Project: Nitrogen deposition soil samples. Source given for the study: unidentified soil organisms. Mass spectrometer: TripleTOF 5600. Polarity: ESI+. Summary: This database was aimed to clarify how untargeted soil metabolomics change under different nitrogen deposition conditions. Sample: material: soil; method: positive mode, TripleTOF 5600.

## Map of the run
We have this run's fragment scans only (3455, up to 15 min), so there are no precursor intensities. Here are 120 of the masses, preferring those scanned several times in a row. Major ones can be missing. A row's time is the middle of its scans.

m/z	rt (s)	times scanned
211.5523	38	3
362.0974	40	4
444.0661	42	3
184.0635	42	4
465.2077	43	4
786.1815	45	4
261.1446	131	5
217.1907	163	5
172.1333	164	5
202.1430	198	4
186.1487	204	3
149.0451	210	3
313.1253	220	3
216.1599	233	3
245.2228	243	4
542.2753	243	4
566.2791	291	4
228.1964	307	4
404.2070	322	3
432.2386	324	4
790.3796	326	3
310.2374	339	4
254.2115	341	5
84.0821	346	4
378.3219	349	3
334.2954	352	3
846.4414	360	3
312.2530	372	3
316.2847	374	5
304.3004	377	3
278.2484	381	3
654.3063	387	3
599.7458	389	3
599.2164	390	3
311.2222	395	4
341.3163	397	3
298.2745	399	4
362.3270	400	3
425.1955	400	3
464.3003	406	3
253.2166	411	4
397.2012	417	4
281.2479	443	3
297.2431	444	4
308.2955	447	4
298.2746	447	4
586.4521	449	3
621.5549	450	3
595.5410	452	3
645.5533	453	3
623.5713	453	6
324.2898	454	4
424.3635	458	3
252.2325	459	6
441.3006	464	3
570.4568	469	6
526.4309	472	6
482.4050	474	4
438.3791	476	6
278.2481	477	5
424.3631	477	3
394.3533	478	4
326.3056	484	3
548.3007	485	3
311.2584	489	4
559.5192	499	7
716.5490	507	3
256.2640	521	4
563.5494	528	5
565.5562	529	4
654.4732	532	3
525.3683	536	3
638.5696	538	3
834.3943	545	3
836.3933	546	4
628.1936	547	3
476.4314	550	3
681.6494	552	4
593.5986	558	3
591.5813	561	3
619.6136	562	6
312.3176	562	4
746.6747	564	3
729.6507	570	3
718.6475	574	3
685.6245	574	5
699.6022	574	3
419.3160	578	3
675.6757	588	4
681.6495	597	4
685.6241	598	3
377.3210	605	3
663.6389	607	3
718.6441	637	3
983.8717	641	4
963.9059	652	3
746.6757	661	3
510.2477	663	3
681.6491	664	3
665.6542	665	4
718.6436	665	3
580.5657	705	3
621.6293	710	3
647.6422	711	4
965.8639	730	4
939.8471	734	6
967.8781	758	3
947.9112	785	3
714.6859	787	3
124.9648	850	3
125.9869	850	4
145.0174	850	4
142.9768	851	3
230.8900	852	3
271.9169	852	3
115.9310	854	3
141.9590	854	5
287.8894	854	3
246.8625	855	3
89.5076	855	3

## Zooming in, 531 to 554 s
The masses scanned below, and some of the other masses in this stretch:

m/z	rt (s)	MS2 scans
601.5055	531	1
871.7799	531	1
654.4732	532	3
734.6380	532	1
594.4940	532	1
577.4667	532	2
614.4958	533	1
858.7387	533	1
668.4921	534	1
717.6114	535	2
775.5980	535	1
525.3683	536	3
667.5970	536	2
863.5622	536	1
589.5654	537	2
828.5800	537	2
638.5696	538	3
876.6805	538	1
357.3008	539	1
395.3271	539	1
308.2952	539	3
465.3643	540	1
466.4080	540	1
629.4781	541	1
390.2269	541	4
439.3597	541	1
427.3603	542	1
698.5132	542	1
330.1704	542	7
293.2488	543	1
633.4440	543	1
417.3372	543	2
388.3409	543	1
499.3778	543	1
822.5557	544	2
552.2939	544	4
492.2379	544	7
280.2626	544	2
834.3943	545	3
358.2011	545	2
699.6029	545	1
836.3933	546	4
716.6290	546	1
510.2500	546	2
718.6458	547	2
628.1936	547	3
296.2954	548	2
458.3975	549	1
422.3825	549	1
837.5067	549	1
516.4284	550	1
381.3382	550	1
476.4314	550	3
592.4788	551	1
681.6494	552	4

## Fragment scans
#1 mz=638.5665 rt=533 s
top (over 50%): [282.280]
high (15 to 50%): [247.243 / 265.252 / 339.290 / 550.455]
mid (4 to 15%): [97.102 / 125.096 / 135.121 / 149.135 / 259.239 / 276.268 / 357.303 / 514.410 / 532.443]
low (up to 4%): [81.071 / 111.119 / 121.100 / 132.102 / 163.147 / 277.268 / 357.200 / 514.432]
The ion is C39H76NO5+.
Annotated peaks: 97.102: C7H13+ | 125.096: C8H13O+ | 247.243: C18H31+ | 265.252: C18H33O+ | 276.268: C19H34N+ | 282.280: C18H36NO+ | 339.290: C21H39O3+ | 357.303: C21H41O4+

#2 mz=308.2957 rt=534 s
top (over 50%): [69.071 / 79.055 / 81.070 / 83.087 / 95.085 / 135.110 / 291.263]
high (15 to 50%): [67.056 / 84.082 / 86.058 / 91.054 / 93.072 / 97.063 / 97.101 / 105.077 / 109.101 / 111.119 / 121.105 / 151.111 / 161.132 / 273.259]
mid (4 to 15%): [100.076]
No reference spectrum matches. No confident formula. Losses from the precursor: H2O + NH3 to 273.259. Small ions: 109.101 C8H13+, 97.101 C7H13+, 84.082 C5H10N+, 83.087 C6H11+, 81.070 C6H9+, 79.055 C6H7+, 69.071 C5H9+, 67.056 C5H7+. Often a marker: 84.082 (lysine or pipecolate immonium); isomers are possible.

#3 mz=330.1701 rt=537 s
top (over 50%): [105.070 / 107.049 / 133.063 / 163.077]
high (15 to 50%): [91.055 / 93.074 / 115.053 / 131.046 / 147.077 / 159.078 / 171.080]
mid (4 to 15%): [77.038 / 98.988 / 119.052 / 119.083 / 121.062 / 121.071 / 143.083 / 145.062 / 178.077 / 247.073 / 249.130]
Ion formula probably C19H24NO4+. This ion alone may not settle the call.
Annotated peaks: 77.038: C6H5+ | 91.055: C7H7+ | 105.070: C8H9+ | 107.049: C7H7O+ | 115.053: C9H7+ | 163.077: C10H11O2+ | 171.080: C12H11O+ | 249.130: C18H17O+

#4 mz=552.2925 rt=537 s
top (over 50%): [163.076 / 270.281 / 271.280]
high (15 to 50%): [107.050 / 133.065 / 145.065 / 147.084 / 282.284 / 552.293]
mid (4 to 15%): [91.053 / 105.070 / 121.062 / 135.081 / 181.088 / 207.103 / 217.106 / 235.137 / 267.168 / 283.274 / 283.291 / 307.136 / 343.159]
Ion formula probably C32H42NO7+. A better scan would help confirm this.

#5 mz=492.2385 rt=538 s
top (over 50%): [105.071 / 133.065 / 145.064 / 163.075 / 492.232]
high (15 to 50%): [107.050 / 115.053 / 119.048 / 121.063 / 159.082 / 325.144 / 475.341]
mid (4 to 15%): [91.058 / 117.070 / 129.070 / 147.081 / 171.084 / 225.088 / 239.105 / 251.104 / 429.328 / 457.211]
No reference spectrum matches. No confident formula. Small ions: 129.070 C10H9+, 105.071 C8H9+.

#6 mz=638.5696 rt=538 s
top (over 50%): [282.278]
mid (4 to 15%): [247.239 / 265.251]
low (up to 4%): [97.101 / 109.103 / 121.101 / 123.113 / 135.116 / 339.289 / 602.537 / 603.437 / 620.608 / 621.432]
Likely formula C39H75NO5 ([M+H]+, ion C39H76NO5+). Class: Glycerolipids.
Annotated peaks: 265.251: C18H33O+ | 282.278: C18H36NO+

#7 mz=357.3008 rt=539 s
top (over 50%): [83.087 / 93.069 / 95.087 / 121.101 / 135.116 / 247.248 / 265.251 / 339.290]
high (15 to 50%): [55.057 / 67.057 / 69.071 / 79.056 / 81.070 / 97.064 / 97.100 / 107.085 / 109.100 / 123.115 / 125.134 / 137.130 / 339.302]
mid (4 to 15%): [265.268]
[M+H]+ of MG 18:1, C21H40O4.
Annotated peaks: 69.071: C5H9+ | 81.070: C6H9+ | 83.087: C6H11+ | 93.069: C7H9+ | 95.087: C7H11+ | 97.064: C6H9O+ | 107.085: C8H11+ | 109.100: C8H13+ | 121.101: C9H13+ | 125.134: C9H17+ | 135.116: C10H15+ | 339.290: C21H39O3+

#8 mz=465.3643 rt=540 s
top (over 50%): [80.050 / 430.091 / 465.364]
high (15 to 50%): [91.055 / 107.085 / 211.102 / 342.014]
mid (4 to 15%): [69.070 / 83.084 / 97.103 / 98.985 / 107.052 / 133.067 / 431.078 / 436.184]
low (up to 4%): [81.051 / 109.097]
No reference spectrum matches. No confident formula. Small ions: 91.055 C7H7+, 83.084 C6H11+, 80.050 C5H6N+, 69.070 C5H9+. Often a marker: 91.055 (benzyl or tropylium); isomers are possible.

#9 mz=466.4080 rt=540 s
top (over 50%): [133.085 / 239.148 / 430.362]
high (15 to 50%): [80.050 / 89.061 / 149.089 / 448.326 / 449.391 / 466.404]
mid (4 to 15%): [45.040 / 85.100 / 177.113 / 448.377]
Ion formula probably C25H56NO6+. A better scan would help confirm this.
Annotated peaks: 85.100: C6H13+ | 239.148: C10H23O6+

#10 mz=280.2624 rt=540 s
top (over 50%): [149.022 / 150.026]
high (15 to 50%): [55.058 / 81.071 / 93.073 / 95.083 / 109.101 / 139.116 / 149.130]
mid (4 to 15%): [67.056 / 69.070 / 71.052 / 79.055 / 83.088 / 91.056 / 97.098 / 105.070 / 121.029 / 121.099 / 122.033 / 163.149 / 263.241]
The ion is C18H34NO+. A better scan would help confirm this. Much of the strong signal is not assigned to this ion.

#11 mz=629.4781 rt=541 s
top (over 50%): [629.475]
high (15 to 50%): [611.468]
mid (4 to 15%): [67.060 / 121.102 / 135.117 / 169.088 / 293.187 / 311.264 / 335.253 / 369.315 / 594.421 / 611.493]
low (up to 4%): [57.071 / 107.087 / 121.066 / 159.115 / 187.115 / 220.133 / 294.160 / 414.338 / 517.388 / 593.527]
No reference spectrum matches. Candidate ion formulas, none certain: C34H65N2O8+, score 0.09. Losses from the precursor: H2O to 611.468. Small ions: 135.117 C10H15+, 121.102 C9H13+, 121.066 C8H9O+.

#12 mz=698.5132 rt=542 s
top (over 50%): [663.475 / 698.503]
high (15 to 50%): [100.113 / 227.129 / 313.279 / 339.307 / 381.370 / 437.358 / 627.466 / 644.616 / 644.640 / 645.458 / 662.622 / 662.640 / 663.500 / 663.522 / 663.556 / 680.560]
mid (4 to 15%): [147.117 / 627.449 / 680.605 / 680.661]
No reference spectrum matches. No confident formula. Losses from the precursor: H2O + NH3 to 663.475. Small ions: 100.113 C6H14N+.

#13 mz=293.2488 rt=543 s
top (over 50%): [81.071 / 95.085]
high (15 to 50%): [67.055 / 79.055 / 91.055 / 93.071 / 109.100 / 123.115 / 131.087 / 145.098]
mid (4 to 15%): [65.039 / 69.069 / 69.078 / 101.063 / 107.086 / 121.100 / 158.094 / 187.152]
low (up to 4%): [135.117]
The ion is C19H33O2+.
Annotated peaks: 65.039: C5H5+ | 67.055: C5H7+ | 69.069: C5H9+ | 79.055: C6H7+ | 81.071: C6H9+ | 91.055: C7H7+ | 93.071: C7H9+ | 95.085: C7H11+ | 107.086: C8H11+ | 109.100: C8H13+ | 121.100: C9H13+ | 131.087: C10H11+

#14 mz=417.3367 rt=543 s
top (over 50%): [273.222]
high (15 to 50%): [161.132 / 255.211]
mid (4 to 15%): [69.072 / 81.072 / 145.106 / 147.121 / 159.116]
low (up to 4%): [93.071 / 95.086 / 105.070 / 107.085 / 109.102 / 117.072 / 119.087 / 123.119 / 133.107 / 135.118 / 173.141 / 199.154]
C27H44O3, seen as [M+H]+. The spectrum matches Tigogenin, C1(C)C2C(CC3C4CCC5CC(O)CCC5(C)C4CCC32C)OC12CCC(C)CO2 (MSI level 2). No standard was run, so an isomer is possible.
Annotated peaks: 95.086: C7H11+ | 105.070: C8H9+ | 109.102: C8H13+ | 135.118: C10H15+ | 159.116: C12H15+ | 161.132: C12H17+ | 255.211: C19H27+ | 273.222: C19H29O+

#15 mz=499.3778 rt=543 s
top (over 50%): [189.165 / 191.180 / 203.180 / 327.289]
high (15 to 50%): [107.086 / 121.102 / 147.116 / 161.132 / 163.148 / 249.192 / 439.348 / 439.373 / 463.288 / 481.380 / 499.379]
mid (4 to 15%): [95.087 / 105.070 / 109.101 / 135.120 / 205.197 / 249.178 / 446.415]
The ion is C32H51O4+.
Annotated peaks: 95.087: C7H11+ | 105.070: C8H9+ | 107.086: C8H11+ | 109.101: C8H13+ | 121.102: C9H13+ | 147.116: C11H15+ | 161.132: C12H17+ | 163.148: C12H19+ | 189.165: C14H21+ | 191.180: C14H23+ | 203.180: C15H23+ | 205.197: C15H25+ | 327.289: C20H39O3+ | 499.379: precursor

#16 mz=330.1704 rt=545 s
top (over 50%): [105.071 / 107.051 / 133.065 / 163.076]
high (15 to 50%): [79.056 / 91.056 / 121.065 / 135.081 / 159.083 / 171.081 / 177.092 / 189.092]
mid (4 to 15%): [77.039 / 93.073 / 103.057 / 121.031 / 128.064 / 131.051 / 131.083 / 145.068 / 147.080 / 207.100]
[M+NH4]+ of C19H20O4. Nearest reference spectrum 2,2`-{Methylenebis[(4,1-phenylene)oxymethylene]}bis(oxirane), c1cc(OCC2CO2)ccc1Cc1ccc(OCC2CO2)cc1; the fit is partial, so an isomer is as likely.
Annotated peaks: 77.039: C6H5+ | 91.056: C7H7+ | 107.051: C7H7O+ | 121.065: C8H9O+ | 133.065: C9H9O+ | 147.080: C10H11O+ | 163.076: C10H11O2+ | 171.081: C12H11O+ | 189.092: C12H13O2+

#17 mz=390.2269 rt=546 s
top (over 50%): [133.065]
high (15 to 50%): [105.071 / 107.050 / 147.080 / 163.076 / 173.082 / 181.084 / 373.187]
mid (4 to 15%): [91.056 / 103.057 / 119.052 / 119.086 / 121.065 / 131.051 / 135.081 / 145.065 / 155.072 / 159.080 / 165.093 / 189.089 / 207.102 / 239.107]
The ion is C22H32NO5+.
Annotated peaks: 91.056: C7H7+ | 105.071: C8H9+ | 107.050: C7H7O+ | 119.086: C9H11+ | 121.065: C8H9O+ | 133.065: C9H9O+ | 135.081: C9H11O+ | 145.065: C10H9O+ | 147.080: C10H11O+ | 159.080: C11H11O+ | 163.076: C10H11O2+ | 173.082: C8H13O4+ | 207.102: C12H15O3+

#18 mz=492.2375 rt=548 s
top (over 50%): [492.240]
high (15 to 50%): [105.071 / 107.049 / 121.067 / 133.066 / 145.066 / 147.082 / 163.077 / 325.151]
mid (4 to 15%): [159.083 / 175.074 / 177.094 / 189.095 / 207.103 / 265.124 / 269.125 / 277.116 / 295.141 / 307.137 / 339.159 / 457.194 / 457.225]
The ion is C29H34NO6+.
Annotated peaks: 105.071: C8H9+ | 107.049: C7H7O+ | 133.066: C9H9O+ | 145.066: C10H9O+ | 147.082: C10H11O+ | 163.077: C10H11O2+ | 207.103: C12H15O3+ | 265.124: C18H17O2+ | 339.159: C21H23O4+ | 492.240: precursor

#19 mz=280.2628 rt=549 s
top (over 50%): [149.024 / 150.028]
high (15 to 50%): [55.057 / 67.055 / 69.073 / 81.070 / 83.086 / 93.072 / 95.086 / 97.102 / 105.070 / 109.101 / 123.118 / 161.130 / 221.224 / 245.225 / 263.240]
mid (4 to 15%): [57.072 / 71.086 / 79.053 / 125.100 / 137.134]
The ion is C18H34NO+.

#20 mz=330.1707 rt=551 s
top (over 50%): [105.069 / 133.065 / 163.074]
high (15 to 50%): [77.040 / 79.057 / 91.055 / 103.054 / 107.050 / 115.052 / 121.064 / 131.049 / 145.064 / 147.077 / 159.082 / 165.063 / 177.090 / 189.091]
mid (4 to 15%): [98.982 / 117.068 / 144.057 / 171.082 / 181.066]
C19H20O4, [M+NH4]+: 2,2`-{Methylenebis[(4,1-phenylene)oxymethylene]}bis(oxirane) or an isomer (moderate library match). c1cc(OCC2CO2)ccc1Cc1ccc(OCC2CO2)cc1.
Annotated peaks: 77.040: C6H5+ | 91.055: C7H7+ | 103.054: C8H7+ | 107.050: C7H7O+ | 121.064: C8H9O+ | 133.065: C9H9O+ | 145.064: C10H9O+ | 159.082: C11H11O+ | 163.074: C10H11O2+ | 181.066: C13H9O+ | 189.091: C12H13O2+

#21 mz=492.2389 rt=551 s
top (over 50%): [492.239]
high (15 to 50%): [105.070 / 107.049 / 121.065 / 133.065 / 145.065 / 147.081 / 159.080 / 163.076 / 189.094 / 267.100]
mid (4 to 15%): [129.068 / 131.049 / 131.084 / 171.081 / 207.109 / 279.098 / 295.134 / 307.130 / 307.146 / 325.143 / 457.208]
The ion is C29H34NO6+.
Annotated peaks: 105.070: C8H9+ | 107.049: C7H7O+ | 121.065: C8H9O+ | 131.049: C9H7O+ | 133.065: C9H9O+ | 145.065: C10H9O+ | 147.081: C10H11O+ | 159.080: C11H11O+ | 163.076: C10H11O2+ | 171.081: C12H11O+ | 267.100: C17H15O3+ | 295.134: C19H19O3+ | 325.143: C20H21O4+ | 492.239: precursor

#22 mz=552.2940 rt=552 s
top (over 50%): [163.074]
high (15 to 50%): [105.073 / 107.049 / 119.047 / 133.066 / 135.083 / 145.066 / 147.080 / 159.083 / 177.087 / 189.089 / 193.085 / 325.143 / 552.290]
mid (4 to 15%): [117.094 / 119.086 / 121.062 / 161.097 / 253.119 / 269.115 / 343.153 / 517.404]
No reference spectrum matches. No confident formula. Small ions: 119.086 C9H11+.

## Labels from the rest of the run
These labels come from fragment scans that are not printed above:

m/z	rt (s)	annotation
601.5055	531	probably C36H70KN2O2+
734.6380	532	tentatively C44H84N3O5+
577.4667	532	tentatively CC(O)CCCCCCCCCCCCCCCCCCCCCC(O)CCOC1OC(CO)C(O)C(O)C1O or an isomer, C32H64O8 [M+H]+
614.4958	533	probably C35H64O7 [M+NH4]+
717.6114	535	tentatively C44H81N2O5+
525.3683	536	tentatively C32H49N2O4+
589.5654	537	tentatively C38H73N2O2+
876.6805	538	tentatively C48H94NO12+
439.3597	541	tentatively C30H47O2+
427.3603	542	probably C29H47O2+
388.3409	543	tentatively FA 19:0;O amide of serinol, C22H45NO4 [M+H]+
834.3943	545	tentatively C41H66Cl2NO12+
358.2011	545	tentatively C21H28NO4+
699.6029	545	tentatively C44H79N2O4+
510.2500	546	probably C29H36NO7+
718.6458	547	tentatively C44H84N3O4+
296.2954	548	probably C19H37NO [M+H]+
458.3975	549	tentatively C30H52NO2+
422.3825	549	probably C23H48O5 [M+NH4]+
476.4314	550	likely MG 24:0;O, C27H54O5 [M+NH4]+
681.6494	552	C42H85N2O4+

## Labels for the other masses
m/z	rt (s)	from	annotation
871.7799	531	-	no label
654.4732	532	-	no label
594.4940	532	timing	probably [M+NH4]+ of the molecule that gives 577.4667 (C32H64O8)
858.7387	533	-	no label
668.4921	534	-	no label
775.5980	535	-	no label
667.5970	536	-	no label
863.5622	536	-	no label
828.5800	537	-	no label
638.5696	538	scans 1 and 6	probably C39H75NO5 [M+H]+
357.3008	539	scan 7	MG 18:1, C21H40O4 [M+H]+
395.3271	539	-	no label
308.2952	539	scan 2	no label
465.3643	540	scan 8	no label
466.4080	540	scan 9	tentatively C25H56NO6+
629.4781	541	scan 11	no label
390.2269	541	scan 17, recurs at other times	C22H32NO5+ (perhaps background, or a peak's tail)
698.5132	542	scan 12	no label
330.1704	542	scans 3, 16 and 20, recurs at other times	tentatively 2,2`-{Methylenebis[(4,1-phenylene)oxymethylene]}bis(oxirane) or an isomer, C19H20O4 [M+NH4]+, usually a lab contaminant (perhaps background, or a peak's tail)
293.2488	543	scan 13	C19H33O2+
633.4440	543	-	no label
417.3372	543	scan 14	putatively Tigogenin, C27H44O3 [M+H]+
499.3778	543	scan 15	C32H51O4+
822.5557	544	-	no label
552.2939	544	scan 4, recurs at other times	tentatively C32H42NO7+ (perhaps background, or a peak's tail)
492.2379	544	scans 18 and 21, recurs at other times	C29H34NO6+ (perhaps background, or a peak's tail)
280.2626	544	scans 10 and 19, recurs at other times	probably C18H34NO+ (the spectrum may be mixed) (perhaps background, or a peak's tail)
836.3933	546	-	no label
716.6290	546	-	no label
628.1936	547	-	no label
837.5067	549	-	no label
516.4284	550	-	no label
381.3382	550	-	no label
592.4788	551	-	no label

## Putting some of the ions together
- At 532 s, 2 masses probably come from one molecule, tentatively CC(O)CCCCCCCCCCCCCCCCCCCCCC(O)CCOC1OC(CO)C(O)C(O)C1O or an isomer (C32H64O8): 577.4667 [M+H]+ and 594.4940 [M+NH4]+.